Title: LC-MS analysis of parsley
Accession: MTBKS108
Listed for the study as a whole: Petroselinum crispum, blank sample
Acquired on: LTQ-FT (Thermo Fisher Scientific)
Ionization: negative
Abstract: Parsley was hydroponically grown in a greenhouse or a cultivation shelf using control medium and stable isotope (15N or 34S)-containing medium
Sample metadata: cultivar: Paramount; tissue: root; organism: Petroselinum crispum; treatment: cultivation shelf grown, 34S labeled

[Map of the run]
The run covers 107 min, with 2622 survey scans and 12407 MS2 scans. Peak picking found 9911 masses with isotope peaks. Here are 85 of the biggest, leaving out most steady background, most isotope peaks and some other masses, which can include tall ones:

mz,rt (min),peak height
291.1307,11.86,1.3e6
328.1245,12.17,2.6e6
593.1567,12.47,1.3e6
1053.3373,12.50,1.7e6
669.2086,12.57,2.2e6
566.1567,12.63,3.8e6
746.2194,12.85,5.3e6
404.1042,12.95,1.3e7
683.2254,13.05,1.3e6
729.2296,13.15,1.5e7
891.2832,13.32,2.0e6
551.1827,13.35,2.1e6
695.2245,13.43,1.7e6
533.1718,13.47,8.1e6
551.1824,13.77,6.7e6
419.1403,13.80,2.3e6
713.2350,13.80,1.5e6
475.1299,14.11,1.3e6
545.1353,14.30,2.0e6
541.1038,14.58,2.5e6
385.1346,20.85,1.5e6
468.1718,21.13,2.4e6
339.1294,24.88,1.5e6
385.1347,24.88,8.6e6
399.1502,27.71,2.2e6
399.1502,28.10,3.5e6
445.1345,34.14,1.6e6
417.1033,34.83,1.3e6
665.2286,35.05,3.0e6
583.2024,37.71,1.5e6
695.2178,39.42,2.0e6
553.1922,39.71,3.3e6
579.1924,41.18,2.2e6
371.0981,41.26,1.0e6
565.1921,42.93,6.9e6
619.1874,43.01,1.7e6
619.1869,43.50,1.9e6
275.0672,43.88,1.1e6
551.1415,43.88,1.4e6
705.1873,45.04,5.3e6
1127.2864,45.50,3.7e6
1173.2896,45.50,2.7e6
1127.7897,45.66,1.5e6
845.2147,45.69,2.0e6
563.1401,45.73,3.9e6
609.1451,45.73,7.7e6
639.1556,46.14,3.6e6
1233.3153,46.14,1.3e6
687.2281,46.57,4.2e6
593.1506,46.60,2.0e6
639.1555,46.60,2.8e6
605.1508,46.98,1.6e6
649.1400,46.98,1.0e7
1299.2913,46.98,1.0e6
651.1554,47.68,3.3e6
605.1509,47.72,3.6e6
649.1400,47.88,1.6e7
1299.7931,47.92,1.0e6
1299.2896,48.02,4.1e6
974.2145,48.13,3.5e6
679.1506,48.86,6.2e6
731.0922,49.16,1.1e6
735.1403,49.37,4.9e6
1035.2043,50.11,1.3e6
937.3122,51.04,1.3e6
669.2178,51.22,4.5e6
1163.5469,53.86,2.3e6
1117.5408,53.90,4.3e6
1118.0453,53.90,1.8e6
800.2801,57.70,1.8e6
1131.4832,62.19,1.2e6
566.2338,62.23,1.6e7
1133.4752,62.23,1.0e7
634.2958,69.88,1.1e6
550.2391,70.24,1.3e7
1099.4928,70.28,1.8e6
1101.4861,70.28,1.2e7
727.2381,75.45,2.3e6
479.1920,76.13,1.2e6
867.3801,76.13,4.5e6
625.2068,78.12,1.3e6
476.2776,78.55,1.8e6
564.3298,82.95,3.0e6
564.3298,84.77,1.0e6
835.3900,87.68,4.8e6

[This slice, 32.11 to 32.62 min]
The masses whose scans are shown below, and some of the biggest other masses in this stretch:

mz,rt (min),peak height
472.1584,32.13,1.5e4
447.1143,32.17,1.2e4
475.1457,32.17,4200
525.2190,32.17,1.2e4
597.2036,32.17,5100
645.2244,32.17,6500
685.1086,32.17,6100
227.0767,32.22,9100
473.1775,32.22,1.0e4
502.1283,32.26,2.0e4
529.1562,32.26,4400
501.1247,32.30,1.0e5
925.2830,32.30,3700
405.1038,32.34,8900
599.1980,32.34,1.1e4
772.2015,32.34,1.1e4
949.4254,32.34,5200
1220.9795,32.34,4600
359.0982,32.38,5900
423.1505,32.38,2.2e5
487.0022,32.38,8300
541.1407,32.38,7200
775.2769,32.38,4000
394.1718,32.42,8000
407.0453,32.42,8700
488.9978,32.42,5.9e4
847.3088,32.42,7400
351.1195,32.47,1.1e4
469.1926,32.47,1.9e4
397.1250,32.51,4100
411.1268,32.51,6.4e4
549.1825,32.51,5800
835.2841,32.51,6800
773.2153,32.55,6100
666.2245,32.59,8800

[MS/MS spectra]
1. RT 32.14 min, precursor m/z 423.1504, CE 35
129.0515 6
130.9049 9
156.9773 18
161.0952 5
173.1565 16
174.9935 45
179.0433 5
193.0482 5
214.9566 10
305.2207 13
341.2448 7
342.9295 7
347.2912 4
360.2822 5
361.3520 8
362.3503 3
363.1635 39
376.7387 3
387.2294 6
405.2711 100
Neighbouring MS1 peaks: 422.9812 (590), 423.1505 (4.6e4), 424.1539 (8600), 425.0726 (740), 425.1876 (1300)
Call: Composition C17H27O12-; not identified further. A better scan would help confirm this. Some main peaks are unassigned, so the spectrum may be mixed.

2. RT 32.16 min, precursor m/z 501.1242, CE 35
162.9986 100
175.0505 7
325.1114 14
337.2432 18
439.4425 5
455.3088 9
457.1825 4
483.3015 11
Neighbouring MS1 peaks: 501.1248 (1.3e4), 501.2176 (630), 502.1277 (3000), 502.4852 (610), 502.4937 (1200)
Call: Composition C21H25O14-; not identified further. A better scan would help confirm this. Some main peaks are unassigned, so the spectrum may be mixed.

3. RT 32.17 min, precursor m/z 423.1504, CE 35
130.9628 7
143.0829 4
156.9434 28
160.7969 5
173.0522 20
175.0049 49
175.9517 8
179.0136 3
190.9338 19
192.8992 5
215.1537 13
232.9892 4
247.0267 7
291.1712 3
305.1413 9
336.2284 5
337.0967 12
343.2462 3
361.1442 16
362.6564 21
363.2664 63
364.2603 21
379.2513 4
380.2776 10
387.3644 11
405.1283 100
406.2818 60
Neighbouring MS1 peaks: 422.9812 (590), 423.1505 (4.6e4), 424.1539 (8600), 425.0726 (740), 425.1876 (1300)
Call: Composition C17H27O12-; not identified further. A better scan would help confirm this. Some main peaks are unassigned, so the spectrum may be mixed.

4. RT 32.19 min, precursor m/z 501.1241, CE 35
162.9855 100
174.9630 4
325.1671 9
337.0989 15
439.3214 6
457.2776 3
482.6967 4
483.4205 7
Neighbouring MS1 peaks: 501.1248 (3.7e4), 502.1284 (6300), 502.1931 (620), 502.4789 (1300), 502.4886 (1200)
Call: Composition C21H25O14-; not identified further. A better scan would help confirm this. Some main peaks are unassigned, so the spectrum may be mixed.

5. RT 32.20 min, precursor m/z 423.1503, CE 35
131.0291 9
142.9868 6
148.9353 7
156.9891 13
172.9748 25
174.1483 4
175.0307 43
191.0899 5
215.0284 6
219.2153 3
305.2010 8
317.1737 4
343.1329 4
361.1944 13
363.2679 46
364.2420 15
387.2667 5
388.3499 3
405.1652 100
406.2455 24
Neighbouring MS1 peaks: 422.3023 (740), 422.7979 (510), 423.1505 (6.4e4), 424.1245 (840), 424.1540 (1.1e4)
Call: Composition C17H27O12-; not identified further. A better scan would help confirm this. Some main peaks are unassigned, so the spectrum may be mixed.

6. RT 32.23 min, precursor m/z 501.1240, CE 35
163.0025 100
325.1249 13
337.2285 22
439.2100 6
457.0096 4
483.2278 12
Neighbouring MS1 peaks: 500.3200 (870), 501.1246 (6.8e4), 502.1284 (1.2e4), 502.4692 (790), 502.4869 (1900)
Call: Composition C21H25O14-; not identified further. A better scan would help confirm this.

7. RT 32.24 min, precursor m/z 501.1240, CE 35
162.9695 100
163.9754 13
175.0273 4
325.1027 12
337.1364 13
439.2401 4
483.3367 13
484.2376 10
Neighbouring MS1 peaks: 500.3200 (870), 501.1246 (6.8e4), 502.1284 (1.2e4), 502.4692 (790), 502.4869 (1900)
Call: Composition C21H25O14-; not identified further. A better scan would help confirm this. Some main peaks are unassigned, so the spectrum may be mixed.

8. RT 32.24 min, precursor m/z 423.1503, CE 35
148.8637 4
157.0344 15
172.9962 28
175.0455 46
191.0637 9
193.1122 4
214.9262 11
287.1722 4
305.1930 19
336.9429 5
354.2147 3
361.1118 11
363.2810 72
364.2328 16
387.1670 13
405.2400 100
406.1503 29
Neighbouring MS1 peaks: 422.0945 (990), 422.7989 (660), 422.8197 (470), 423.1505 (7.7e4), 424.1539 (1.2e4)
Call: Composition C17H27O12-; not identified further. A better scan would help confirm this. Some main peaks are unassigned, so the spectrum may be mixed.

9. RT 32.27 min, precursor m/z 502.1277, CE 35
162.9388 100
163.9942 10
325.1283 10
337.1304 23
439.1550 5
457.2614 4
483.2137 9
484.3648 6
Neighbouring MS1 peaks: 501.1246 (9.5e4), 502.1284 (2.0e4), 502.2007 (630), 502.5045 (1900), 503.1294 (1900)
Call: Composition C21H25O14-; not identified further. The selected precursor is its M+1 isotope peak.

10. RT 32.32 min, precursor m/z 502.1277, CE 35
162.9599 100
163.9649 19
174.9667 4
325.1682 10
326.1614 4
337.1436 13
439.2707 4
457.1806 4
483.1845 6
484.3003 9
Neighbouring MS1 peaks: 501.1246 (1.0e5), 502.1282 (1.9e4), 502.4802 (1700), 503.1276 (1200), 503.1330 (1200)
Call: Composition C21H25O14-; not identified further. The selected precursor is its M+1 isotope peak.

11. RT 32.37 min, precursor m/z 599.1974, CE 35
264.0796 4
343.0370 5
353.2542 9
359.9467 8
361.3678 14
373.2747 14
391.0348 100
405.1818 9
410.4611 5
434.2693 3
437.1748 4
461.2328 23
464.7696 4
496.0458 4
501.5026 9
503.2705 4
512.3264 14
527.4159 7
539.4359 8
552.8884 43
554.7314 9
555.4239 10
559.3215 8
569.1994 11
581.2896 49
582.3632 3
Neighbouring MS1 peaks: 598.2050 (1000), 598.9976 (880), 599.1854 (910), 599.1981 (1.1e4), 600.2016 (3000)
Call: Ion formula probably C27H35O15-. A better scan would help confirm this. Some main peaks are unassigned, so the spectrum may be mixed.

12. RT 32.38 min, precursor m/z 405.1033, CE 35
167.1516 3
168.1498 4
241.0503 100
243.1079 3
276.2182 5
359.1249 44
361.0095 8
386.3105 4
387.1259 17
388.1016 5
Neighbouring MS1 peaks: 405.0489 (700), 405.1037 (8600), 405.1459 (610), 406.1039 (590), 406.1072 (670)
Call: Ion formula probably C16H21O12-. Another ion of the same compound would help confirm this.
Peaks: m/z 241.0503 C14H9O4-

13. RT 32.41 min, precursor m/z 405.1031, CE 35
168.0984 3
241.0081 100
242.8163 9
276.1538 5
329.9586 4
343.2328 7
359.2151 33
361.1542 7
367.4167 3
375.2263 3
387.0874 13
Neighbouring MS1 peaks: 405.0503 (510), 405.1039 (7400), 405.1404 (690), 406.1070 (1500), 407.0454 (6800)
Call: Ion formula probably C16H21O12-. Another ion of the same compound would help confirm this. Some main peaks are unassigned, so the spectrum may be mixed.

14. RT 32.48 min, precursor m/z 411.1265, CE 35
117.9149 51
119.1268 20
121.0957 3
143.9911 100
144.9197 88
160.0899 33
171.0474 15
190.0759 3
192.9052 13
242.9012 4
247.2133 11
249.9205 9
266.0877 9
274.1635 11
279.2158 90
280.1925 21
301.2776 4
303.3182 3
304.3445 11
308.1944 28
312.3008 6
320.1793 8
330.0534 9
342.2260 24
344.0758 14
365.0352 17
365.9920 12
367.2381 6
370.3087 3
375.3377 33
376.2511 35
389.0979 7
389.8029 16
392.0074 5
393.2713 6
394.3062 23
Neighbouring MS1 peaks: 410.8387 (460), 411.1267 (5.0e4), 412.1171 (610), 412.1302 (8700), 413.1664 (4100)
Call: [M-H]- of C15H20N6O8; a weak lead is N6-Threonylcarbamoyladenosine, CC(O)C(NC(=O)Nc1ncnc2c1ncn2C1OC(CO)C(O)C1O)C(=O)O or something close to it. Some main peaks are unassigned, so the spectrum may be mixed.

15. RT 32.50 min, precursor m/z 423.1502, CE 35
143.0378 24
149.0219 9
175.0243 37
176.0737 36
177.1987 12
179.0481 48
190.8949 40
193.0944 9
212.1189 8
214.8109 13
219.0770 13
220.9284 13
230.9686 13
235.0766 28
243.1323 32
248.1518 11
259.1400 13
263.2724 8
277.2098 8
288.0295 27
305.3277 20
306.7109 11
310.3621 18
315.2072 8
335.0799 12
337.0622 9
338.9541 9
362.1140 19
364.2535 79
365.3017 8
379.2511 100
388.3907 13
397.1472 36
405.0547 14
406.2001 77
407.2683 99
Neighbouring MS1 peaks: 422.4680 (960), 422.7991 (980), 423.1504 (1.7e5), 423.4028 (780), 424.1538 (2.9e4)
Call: Composition C17H27O12-; not identified further. A better scan would help confirm this. Some main peaks are unassigned, so the spectrum may be mixed.

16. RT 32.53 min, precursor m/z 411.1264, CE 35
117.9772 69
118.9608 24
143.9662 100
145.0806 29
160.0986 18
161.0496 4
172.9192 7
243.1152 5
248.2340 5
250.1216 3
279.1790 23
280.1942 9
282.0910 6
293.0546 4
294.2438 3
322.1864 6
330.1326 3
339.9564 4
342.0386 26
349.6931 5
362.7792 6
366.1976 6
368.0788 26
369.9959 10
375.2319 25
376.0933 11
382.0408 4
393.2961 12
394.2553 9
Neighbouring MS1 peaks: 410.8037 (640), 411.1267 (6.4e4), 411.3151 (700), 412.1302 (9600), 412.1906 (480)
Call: Ion formula probably C15H19N6O8-. A better scan would help confirm this. Some main peaks are unassigned, so the spectrum may be mixed.

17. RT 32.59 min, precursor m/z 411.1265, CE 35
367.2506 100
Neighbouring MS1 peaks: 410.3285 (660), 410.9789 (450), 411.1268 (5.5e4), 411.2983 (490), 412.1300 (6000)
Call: Ion formula probably C15H19N6O8-. A better scan would help confirm this. Some main peaks are unassigned, so the spectrum may be mixed.

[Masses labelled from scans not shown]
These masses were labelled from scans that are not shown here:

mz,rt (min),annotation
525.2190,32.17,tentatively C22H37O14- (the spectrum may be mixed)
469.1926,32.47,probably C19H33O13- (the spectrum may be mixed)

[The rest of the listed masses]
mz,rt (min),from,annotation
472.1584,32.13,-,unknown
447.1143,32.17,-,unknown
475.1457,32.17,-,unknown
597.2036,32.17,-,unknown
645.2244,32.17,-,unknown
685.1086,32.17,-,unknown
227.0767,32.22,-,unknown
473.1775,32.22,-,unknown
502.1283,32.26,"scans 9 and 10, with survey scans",probably an isotope peak of 501.1247
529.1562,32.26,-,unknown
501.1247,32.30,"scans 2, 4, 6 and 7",probably C21H25O14- (the spectrum may be mixed)
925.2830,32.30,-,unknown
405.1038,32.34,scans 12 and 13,tentatively C16H21O12-
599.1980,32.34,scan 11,tentatively C27H35O15- (the spectrum may be mixed)
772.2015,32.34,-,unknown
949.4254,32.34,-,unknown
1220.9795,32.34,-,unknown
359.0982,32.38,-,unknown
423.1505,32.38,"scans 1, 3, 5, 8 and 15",probably C17H27O12- (the spectrum may be mixed)
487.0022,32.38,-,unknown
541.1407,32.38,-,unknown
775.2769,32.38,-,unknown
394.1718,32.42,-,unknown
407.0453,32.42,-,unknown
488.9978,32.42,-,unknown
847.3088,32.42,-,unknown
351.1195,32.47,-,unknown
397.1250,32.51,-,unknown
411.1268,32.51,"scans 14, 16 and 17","tentatively N6-Threonylcarbamoyladenosine or an isomer, C15H20N6O8 [M-H]- (the spectrum may be mixed)"
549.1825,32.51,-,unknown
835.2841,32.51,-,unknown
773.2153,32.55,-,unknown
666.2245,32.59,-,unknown